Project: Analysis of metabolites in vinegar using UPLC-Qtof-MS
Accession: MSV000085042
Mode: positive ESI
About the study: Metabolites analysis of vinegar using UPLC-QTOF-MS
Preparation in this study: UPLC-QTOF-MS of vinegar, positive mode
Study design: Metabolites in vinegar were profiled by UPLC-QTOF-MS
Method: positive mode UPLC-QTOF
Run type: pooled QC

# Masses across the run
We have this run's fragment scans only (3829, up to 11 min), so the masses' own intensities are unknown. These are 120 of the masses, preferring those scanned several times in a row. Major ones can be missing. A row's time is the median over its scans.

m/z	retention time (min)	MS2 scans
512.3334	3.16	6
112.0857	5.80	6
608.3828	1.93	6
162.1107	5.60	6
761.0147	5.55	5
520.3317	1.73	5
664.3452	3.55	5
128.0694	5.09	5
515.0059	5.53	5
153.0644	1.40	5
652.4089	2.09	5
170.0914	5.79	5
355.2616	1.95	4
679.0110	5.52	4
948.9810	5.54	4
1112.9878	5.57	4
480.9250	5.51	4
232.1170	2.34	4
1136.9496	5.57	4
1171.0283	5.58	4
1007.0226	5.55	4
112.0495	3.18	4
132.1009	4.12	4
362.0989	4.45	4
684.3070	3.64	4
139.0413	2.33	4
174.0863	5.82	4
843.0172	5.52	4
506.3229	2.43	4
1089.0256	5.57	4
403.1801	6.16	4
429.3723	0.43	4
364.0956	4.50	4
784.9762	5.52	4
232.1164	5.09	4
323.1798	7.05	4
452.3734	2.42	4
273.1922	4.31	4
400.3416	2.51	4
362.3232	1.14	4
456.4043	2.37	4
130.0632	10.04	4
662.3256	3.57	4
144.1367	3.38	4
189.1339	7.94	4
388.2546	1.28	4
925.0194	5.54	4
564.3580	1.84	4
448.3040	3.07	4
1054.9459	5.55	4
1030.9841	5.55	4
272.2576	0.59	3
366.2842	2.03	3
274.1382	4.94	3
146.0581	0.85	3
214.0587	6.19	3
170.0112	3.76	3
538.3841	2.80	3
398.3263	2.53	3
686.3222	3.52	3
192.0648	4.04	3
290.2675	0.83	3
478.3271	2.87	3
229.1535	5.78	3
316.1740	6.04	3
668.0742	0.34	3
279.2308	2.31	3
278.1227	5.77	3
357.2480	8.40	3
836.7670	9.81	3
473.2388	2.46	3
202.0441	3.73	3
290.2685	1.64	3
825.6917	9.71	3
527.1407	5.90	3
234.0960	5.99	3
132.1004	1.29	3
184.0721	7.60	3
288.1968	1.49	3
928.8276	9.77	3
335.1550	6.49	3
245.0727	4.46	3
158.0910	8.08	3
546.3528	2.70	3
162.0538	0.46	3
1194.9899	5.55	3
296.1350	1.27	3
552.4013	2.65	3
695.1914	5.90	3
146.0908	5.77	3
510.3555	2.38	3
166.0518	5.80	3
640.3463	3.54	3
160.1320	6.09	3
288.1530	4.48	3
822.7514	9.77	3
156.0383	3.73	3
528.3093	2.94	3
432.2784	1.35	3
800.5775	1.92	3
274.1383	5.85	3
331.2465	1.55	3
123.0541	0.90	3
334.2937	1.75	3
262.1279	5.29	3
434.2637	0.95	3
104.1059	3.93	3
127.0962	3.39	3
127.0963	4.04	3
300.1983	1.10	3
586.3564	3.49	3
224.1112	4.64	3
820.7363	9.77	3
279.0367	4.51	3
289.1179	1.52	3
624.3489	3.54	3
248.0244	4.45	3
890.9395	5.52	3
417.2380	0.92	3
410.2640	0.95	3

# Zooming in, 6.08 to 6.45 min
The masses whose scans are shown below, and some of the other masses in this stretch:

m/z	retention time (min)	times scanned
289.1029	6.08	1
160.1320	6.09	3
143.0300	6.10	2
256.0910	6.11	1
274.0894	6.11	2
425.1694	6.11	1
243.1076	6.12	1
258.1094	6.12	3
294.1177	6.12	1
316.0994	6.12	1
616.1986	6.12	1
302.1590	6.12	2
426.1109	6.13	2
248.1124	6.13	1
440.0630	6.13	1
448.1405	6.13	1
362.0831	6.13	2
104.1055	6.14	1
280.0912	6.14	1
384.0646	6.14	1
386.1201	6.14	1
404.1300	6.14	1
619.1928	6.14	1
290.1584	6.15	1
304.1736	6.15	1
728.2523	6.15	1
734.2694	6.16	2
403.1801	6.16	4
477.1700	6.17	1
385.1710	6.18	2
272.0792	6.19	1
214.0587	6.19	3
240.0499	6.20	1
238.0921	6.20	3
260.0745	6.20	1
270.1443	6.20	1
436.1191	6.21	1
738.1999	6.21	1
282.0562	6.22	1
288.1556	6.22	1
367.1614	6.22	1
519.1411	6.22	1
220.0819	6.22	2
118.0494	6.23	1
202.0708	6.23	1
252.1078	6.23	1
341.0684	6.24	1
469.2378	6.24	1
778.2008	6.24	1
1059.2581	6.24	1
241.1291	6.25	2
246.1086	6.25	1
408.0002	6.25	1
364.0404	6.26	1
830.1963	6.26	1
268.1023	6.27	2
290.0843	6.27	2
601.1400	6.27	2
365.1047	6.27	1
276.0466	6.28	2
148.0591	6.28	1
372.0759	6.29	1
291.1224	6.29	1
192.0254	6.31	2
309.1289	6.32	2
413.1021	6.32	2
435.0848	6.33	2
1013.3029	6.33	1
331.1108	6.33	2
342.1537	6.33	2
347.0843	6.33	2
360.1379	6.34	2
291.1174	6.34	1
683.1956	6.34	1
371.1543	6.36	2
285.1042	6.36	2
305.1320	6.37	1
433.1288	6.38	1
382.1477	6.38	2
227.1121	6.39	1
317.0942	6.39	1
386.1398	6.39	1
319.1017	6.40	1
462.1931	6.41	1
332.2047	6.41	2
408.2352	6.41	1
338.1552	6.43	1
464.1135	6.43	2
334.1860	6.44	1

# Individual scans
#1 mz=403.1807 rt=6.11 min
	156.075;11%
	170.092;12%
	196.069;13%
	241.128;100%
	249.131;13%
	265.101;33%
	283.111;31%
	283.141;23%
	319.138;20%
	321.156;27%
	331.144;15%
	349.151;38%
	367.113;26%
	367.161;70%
Neutral losses: 2 H2O to 367.161, 3 H2O to 349.151, C6H10O5 to 241.128.

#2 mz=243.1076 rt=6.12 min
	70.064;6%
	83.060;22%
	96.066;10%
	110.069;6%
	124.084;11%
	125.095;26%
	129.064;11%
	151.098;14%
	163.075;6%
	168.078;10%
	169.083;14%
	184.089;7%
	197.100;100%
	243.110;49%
Neutral losses: CH2O2 to 197.100. Small ions: 70.064 C4H8N+. Candidate ion formulas, none certain: C9H15N4O4+, score 0.27.

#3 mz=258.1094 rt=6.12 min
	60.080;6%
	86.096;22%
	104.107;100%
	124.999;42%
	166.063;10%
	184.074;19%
Level 2: Glycero-3-phosphocholine | C8H20NO6P | [M+H]+ | C[N+](C)(C)CCOP(=O)([O-])OCC(O)CO.
Peak formulas, by exact mass:
m/z 184.074 C5H15NO4P+ (C3H6O2 lost)
m/z 166.063 C5H13NO3P+ (C3H8O3 lost)
m/z 124.999 C2H6O4P+ (C6H15NO2 lost)
m/z 104.107 C5H14NO+ (C3H7O5P lost)
m/z 86.096 C5H12N+ (C3H9O6P lost)
m/z 60.080 C3H10N+ (C5H11O6P lost)

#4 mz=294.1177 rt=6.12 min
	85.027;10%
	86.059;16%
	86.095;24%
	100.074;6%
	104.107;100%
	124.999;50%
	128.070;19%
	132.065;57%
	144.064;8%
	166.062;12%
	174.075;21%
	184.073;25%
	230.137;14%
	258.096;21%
Neutral losses: 2 H2O to 258.096, C6H10O5 to 132.065. Small ions: 104.107 C5H14NO+, 86.095 C5H12N+, 86.059 C4H8NO+.

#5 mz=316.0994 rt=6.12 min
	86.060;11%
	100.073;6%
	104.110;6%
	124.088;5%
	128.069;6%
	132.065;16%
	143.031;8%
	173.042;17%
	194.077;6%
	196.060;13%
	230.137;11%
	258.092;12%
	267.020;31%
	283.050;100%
Ion formula probably C11H19NNaO8+. Another ion of the same compound would help confirm this. Much of the strong signal is not assigned to this ion.

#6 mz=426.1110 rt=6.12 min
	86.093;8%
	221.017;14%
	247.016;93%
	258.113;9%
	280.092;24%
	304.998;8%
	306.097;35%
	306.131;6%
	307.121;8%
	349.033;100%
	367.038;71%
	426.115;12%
Neutral losses: C3H9N to 367.038. Candidate ion formulas, none certain: C20H21NNaO8+, score 0.11.

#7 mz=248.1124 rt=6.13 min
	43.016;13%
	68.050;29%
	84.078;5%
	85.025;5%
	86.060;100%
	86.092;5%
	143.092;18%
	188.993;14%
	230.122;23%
Likely formula C10H17NO6 ([M+H]+, ion C10H18NO6+).
Structure candidates for C10H17NO6 [M+H]+, most likely first:
26% Linamarin, CC(C)(C#N)OC1OC(CO)C(O)C(O)C1O
3% N#CCCCOC1(CO)OCC(O)C(O)C1O
71% other
Peak formulas, by exact mass:
m/z 86.060 C4H8NO+ (C6H10O5 lost)
m/z 68.050 C4H6N+ (C6H12O6 lost)
m/z 43.016 C2H3O+

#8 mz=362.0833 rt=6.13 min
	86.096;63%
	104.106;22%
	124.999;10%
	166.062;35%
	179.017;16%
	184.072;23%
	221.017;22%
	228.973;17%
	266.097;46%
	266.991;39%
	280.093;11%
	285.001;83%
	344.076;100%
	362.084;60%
Small ions: 104.106 C5H14NO+, 86.096 C5H12N+. Candidate ion formulas, none certain: C15H17NNaO8+, score 0.45; C10H21NO11P+, score 0.43.

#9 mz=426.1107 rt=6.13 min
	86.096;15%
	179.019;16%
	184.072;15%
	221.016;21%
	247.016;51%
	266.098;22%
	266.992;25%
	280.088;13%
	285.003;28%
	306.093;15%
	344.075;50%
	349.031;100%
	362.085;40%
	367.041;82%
Neutral losses: C3H9N to 367.041. Small ions: 86.096 C5H12N+.

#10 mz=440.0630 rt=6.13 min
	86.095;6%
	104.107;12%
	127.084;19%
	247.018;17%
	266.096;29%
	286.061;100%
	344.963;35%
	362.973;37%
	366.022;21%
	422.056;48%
Neutral losses: H2O to 422.056. Small ions: 104.107 C5H14NO+, 86.095 C5H12N+.

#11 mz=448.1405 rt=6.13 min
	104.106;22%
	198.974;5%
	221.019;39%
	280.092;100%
Small ions: 104.106 C5H14NO+. Candidate ion formulas, none certain: C16H27NNaO12+, score 0.41.

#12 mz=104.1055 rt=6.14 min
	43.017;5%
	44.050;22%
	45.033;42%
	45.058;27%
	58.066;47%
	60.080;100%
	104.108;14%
Choline, C5H14NO, [M]+, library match (level 2). SMILES C[N+](C)(C)CCO.
Peak formulas, by exact mass:
m/z 104.108 precursor
m/z 60.080 C3H10N+ protonated trimethylamine
m/z 58.066 C3H8N+ dimethyliminium
m/z 45.033 C2H5O+ (C3H9N lost)
m/z 44.050 C2H6N+ (C3H8O lost)
m/z 43.017 C2H3O+

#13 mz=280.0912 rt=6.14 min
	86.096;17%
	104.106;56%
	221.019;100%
Appears at about the same time as scan 3, and together they fit one molecule, C8H20NO6P, as [M+H]+ there and [M+Na]+ here. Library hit: Glycero-3-phosphocholine; C8H20NO6P; [M+Na]+; C[N+](C)(C)CCOP(=O)([O-])OCC(O)CO.
Peak formulas, by exact mass:
m/z 221.019 C5H11NaO6P+ (C3H9N lost)
m/z 104.106 C5H14NO+ choline
m/z 86.096 C5H12N+ (C3H8NaO6P lost)

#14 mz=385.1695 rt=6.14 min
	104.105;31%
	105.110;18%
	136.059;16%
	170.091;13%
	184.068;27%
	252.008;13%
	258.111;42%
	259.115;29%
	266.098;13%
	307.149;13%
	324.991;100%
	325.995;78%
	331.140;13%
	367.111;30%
Neutral losses: 3 H2O to 331.140.

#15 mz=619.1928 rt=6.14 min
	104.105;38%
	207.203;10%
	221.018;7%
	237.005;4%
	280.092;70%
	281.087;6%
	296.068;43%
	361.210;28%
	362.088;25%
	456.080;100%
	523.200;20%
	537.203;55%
Small ions: 104.105 C5H14NO+. Candidate ion formulas, none certain: C25H35N2O16+, score 0.13.

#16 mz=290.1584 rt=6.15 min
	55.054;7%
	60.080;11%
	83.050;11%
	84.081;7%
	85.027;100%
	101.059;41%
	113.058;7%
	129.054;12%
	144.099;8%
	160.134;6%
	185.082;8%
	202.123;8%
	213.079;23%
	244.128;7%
Level 3: CAR 6:1;O2 | C13H23NO6 | [M+H]+. Only the carbons, unsaturation and extra oxygens of the chain are known.
Peak formulas, by exact mass:
m/z 160.134 C8H18NO2+ (C5H6O4 lost)
m/z 129.054 C6H9O3+ (C7H15NO3 lost)
m/z 113.058 C6H9O2+ (C7H15NO4 lost)
m/z 101.059 C5H9O2+ (C8H15NO4 lost)
m/z 85.027 C4H5O2+
m/z 84.081 C5H10N+
m/z 83.050 C5H7O+
m/z 60.080 C3H10N+
m/z 55.054 C4H7+

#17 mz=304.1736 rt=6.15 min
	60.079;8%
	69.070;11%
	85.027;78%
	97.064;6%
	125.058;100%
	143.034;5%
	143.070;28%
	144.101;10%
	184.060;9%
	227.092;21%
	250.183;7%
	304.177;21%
acylcarnitine; CAR 7:1;O2; C14H25NO6; [M+H]+.
Peak formulas, by exact mass:
m/z 304.177 precursor
m/z 227.092 C11H15O5+
m/z 144.101 C7H14NO2+ (C7H12O4 lost)
m/z 143.070 C7H11O3+ (C7H15NO3 lost)
m/z 143.034 C6H7O4+ (C8H19NO2 lost)
m/z 125.058 C7H9O2+ (C7H17NO4 lost)
m/z 97.064 C6H9O+
m/z 85.027 C4H5O2+
m/z 69.070 C5H9+
m/z 60.079 C3H10N+

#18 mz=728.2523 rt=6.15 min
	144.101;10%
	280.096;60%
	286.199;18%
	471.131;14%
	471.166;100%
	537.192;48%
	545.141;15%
Candidate ion formulas, none certain: C36H42NO15+, score 0.29.

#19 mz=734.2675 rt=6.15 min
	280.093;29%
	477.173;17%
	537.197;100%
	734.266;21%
Candidate ion formulas, none certain: C35H44NO16+, score 0.08.

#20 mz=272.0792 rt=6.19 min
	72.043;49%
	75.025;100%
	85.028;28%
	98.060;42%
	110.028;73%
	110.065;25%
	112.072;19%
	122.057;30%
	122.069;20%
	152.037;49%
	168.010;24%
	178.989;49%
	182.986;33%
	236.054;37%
Neutral losses: C6H10O5 to 110.028. Small ions: 72.043 C3H6NO+.

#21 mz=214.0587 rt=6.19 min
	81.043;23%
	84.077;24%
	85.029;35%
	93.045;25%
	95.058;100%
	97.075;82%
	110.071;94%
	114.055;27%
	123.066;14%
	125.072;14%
Small ions: 85.029 C4H5O2+.

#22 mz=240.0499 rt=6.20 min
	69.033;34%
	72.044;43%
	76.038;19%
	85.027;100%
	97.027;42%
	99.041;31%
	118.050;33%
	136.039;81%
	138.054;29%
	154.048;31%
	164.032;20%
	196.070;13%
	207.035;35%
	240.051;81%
Candidate ion formulas, none certain: C10H10NO6+, score 0.89. The first would be C10H9NO6 as [M+H]+. Under C10H10NO6+: peaks explained: 164.032 C8H6NO3+, 154.048 C7H8NO3+, 138.054 C7H8NO2+, 136.039 C7H6NO2+, 97.027 C5H5O2+, 85.027 C4H5O2+, 76.038 C2H6NO2+, 72.044 C3H6NO+, 69.033 C4H5O+.

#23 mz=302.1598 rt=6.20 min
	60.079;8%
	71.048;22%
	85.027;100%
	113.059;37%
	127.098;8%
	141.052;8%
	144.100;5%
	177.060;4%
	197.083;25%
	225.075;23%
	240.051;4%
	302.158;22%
Fragments are those of a acylcarnitine. Mass fits CAR 7:2;O2, C14H23NO6, as [M+H]+.
Peak formulas, by exact mass:
m/z 302.158 precursor
m/z 225.075 C11H13O5+
m/z 144.100 C7H14NO2+ (C7H10O4 lost)
m/z 141.052 C7H9O3+ (C7H15NO3 lost)
m/z 113.059 C6H9O2+ (C8H15NO4 lost)
m/z 85.027 C4H5O2+
m/z 71.048 C4H7O+
m/z 60.079 C3H10N+

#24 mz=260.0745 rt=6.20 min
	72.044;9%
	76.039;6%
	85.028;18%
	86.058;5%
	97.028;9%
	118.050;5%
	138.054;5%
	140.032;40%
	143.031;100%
Likely formula C8H15NO7 ([M+Na]+, ion C8H15NNaO7+). Another ion of the same compound would help confirm this.
Peak formulas, by exact mass:
m/z 143.031 C4H8NaO4+ (C4H7NO3 lost)
m/z 138.054 C7H8NO2+
m/z 118.050 C4H8NO3+ (C4H7NaO4 lost)
m/z 97.028 C5H5O2+
m/z 85.028 C4H5O2+ (C4H10NNaO5 lost)
m/z 76.039 C2H6NO2+ (C6H9NaO5 lost)
m/z 72.044 C3H6NO+ (C5H9NaO6 lost)

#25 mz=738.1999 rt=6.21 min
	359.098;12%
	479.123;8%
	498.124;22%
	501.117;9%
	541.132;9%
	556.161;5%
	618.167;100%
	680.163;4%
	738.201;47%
Candidate ion formulas, none certain: C36H36NO16+, score 0.31.

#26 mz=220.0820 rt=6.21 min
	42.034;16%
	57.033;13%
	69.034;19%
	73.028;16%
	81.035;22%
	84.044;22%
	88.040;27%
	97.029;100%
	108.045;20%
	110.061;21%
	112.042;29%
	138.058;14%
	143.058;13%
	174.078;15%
Ion formula probably C8H14NO6+.
Peak formulas, by exact mass:
m/z 110.061 C6H8NO+ (C2H6O5 lost)
m/z 108.045 C6H6NO+
m/z 97.029 C5H5O2+ (C3H9NO4 lost)
m/z 88.040 C3H6NO2+ (C5H8O4 lost)
m/z 84.044 C4H6NO+ (C4H8O5 lost)
m/z 81.035 C5H5O+ (C3H9NO5 lost)
m/z 73.028 C3H5O2+ (C5H9NO4 lost)
m/z 69.034 C4H5O+ (C4H9NO5 lost)
m/z 57.033 C3H5O+ (C5H9NO5 lost)
m/z 42.034 C2H4N+ (C6H10O6 lost)

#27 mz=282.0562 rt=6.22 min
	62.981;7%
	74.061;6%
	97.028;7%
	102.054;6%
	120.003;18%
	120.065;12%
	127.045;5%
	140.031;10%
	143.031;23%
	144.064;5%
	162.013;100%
Appears at about the same time as scan 24, and together they fit one molecule, C8H15NO7, as [M+Na]+ there and [M+2Na-H]+ here. Without that clue: Neutral losses: C6H10O5 to 120.003. Small ions: 120.065 C4H10NO3+, 102.054 C4H8NO2+, 74.061 C3H8NO+.

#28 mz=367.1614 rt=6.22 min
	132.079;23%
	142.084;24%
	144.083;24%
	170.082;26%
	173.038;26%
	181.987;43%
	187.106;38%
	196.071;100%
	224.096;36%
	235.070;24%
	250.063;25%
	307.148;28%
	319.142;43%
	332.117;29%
Candidate ion formulas, none certain: C13H27N4O6S+, score 0.10.

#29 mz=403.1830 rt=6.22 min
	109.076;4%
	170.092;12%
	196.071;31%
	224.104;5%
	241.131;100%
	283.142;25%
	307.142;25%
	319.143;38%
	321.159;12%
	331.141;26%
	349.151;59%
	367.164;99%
Neutral losses: 2 H2O to 367.164, 3 H2O to 349.151, C6H10O5 to 241.131. Candidate ion formulas, none certain: C21H27N2O6+, score 0.17.

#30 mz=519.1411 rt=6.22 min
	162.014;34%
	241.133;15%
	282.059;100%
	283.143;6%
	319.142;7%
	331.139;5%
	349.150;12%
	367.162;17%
Candidate ion formulas, none certain: C20H27N2O14+, score 0.10.

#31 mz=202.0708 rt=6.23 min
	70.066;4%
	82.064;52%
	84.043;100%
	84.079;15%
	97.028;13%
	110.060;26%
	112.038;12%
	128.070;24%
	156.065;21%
Ion formula probably C8H12NO5+.
Structure candidates for C8H11NO5 [M+H]+, most likely first:
7% 1-(1-carboxyethyl)-5-oxopyrrolidine-2-carboxylic acid, CC(C(=O)O)N1C(=O)CCC1C(=O)O
7% 1-(1-carboxyethyl)-5-oxopyrrolidine-3-carboxylic acid, CC(C(=O)O)N1CC(C(=O)O)CC1=O
86% other
Peak formulas, by exact mass:
m/z 156.065 C7H10NO3+ (CH2O2 lost)
m/z 128.070 C6H10NO2+ (C2H2O3 lost)
m/z 112.038 C5H6NO2+ (C3H6O3 lost)
m/z 110.060 C6H8NO+ (C2H4O4 lost)
m/z 97.028 C5H5O2+ (C3H7NO3 lost)
m/z 84.079 C5H10N+ (C3H2O5 lost)
m/z 84.043 C4H6NO+ (C4H6O4 lost)
m/z 82.064 C5H8N+ (C3H4O5 lost)
m/z 70.066 C4H8N+ (C4H4O5 lost)

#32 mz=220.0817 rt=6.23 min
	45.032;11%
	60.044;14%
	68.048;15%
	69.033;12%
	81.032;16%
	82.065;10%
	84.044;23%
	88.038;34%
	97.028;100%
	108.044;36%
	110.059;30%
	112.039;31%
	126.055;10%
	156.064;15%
Ion formula probably C8H14NO6+.
Peak formulas, by exact mass:
m/z 156.064 C7H10NO3+ (CH2O2 + H2O lost)
m/z 126.055 C6H8NO2+ (C2H6O4 lost)
m/z 112.039 C5H6NO2+ (C3H8O4 lost)
m/z 110.059 C6H8NO+ (C2H6O5 lost)
m/z 108.044 C6H6NO+
m/z 97.028 C5H5O2+ (C3H9NO4 lost)
m/z 88.038 C3H6NO2+ (C5H8O4 lost)
m/z 84.044 C4H6NO+ (C4H8O5 lost)
m/z 82.065 C5H8N+ (C3H6O6 lost)
m/z 81.032 C5H5O+ (C3H9NO5 lost)
m/z 69.033 C4H5O+ (C4H9NO5 lost)
m/z 68.048 C4H6N+ (C4H8O6 lost)
m/z 60.044 C2H6NO+ (C6H8O5 lost)
m/z 45.032 C2H5O+ (C6H9NO5 lost)

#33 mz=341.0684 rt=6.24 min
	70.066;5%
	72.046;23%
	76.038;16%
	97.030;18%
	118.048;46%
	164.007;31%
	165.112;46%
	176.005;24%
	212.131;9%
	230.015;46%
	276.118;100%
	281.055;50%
Small ions: 118.048 C4H8NO3+, 97.030 C5H5O2+, 76.038 C2H6NO2+, 70.066 C4H8N+.

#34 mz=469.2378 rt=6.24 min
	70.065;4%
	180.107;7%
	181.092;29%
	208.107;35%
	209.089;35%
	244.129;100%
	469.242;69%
Ion formula C20H33N6O7+; adduct and structure open.
Peak formulas, by exact mass:
m/z 469.242 precursor
m/z 244.129 C10H18N3O4+
m/z 208.107 C10H14N3O2+
m/z 181.092 C4H13N4O4+
m/z 70.065 C4H8N+

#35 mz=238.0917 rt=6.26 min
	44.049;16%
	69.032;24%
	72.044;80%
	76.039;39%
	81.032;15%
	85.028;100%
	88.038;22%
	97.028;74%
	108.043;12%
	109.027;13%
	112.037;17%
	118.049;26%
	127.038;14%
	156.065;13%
Comes out with scan 24, and together they fit one molecule, C8H15NO7, as [M+Na]+ there and [M+H]+ here. The ion is then C8H16NO7+.
Structure candidates for C8H15NO7 [M+H]+, most likely first:
18% O=C(O)CNC1OC(CO)C(O)C(O)C1O
4% O=C(O)CNC(CO)C(=O)C(O)C(O)CO (in silico)
4% N-(1-deoxy-fructopyranos-1-yl)glycine betaine, O=C(O)CNCC1(O)OCC(O)C(O)C1O
74% other
Peak formulas, by exact mass:
m/z 156.065 C7H10NO3+
m/z 127.038 C6H7O3+
m/z 118.049 C4H8NO3+ (C4H8O4 lost)
m/z 112.037 C5H6NO2+
m/z 109.027 C6H5O2+
m/z 108.043 C6H6NO+
m/z 97.028 C5H5O2+
m/z 88.038 C3H6NO2+ (C5H10O5 lost)
m/z 85.028 C4H5O2+ (C4H11NO5 lost)
m/z 81.032 C5H5O+
m/z 76.039 C2H6NO2+ (C6H10O5 lost)
m/z 72.044 C3H6NO+ (C5H10O6 lost)
m/z 69.032 C4H5O+ (C4H11NO6 lost)
m/z 44.049 C2H6N+ (C6H10O7 lost)

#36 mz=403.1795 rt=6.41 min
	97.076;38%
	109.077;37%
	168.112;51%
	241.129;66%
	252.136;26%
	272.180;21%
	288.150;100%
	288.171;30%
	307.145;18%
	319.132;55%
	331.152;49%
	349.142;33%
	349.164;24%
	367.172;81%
Neutral losses: C6H10O5 to 241.129. Small ions: 109.077 C6H9N2+.

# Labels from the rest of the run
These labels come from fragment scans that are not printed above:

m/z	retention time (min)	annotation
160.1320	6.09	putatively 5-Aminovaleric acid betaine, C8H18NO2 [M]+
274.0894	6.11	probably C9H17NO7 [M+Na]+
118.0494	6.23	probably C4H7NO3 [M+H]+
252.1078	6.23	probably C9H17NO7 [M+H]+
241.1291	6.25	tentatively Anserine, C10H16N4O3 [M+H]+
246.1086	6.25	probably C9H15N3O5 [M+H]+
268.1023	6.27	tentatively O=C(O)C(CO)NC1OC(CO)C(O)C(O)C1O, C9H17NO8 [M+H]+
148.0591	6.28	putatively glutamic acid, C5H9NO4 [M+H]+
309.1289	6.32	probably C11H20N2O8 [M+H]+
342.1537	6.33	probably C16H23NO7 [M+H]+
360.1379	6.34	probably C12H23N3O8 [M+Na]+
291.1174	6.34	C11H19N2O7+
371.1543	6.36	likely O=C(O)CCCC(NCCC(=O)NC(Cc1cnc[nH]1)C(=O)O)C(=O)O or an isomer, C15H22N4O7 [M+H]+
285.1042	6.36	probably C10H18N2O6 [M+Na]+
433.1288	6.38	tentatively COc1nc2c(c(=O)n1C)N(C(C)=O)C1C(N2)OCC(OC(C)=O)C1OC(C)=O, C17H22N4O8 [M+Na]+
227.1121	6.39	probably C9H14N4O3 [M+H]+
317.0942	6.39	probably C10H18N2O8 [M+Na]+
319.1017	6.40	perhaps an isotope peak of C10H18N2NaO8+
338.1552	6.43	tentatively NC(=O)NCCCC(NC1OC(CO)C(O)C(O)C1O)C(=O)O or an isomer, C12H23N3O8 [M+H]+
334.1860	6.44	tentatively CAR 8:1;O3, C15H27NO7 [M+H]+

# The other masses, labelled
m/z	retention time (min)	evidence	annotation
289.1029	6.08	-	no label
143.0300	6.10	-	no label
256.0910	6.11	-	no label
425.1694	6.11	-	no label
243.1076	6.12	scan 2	no label
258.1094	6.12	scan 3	putatively Glycero-3-phosphocholine, C8H20NO6P [M+H]+
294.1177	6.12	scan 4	no label
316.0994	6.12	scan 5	tentatively C11H19NNaO8+ (the spectrum may be mixed)
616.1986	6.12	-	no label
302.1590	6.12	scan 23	CAR 7:2;O2, C14H23NO6 [M+H]+
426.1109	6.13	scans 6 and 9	no label
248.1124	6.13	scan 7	probably C10H17NO6 [M+H]+
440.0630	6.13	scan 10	no label
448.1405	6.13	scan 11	no label
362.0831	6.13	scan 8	no label
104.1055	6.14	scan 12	putatively Choline, C5H14NO [M]+
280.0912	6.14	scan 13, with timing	probably [M+Na]+ of the molecule that gives 258.1094 (putatively Glycero-3-phosphocholine)
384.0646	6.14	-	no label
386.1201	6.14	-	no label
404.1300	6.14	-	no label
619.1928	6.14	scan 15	no label
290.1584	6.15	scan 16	CAR 6:1;O2, C13H23NO6 [M+H]+
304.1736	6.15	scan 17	CAR 7:1;O2, C14H25NO6 [M+H]+
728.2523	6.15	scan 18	no label
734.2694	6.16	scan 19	no label
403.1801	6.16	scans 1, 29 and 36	no label
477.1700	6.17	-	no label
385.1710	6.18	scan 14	no label
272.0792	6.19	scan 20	no label
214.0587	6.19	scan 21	no label
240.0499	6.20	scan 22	no label
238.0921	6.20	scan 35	probably C8H15NO7 [M+H]+
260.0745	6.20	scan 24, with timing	probably [M+Na]+ of the molecule that gives 238.0921 (C8H15NO7)
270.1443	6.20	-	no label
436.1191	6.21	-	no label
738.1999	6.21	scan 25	no label
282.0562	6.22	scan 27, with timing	probably [M+2Na-H]+ of the molecule that gives 238.0921 (C8H15NO7)
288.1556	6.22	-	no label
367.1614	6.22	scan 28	no label
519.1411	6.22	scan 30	no label
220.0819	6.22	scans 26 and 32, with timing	probably [M+H-H2O]+ of the molecule that gives 238.0921 (C8H15NO7)
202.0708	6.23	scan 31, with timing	probably [M+H-2H2O]+ of the molecule that gives 238.0921 (C8H15NO7)
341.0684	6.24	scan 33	no label
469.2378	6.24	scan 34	C20H33N6O7+
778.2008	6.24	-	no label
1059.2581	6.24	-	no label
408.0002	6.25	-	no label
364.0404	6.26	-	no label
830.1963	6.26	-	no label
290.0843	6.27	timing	probably [M+Na]+ of the molecule that gives 268.1023 (tentatively O=C(O)C(CO)NC1OC(CO)C(O)C(O)C1O)
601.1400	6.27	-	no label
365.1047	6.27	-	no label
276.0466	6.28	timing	probably [M+K]+ of the molecule that gives 238.0921 (C8H15NO7)
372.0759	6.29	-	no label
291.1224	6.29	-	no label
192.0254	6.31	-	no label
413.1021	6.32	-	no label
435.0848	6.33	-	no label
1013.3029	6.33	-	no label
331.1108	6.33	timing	probably [M+Na]+ of the molecule that gives 309.1289 (C11H20N2O8)
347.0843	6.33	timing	probably [M+K]+ of the molecule that gives 309.1289 (C11H20N2O8)
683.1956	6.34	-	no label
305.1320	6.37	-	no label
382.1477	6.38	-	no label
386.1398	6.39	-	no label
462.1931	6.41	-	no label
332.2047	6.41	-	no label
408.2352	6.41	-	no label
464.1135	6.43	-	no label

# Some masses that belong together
- At 6.12 min, 2 masses probably come from one molecule, putatively Glycero-3-phosphocholine (C8H20NO6P): 258.1094 [M+H]+ and 280.0912 [M+Na]+.
- At 6.20 min, 6 masses probably come from one molecule, C8H15NO7: 238.0921 [M+H]+, 260.0745 [M+Na]+, 276.0466 [M+K]+, 220.0819 [M+H-H2O]+, 202.0708 [M+H-2H2O]+ and 282.0562 [M+2Na-H]+.
- At 6.27 min, 2 masses probably come from one molecule, tentatively O=C(O)C(CO)NC1OC(CO)C(O)C(O)C1O (C9H17NO8): 268.1023 [M+H]+ and 290.0843 [M+Na]+.
- At 6.32 min, 3 masses probably come from one molecule, C11H20N2O8: 309.1289 [M+H]+, 331.1108 [M+Na]+ and 347.0843 [M+K]+.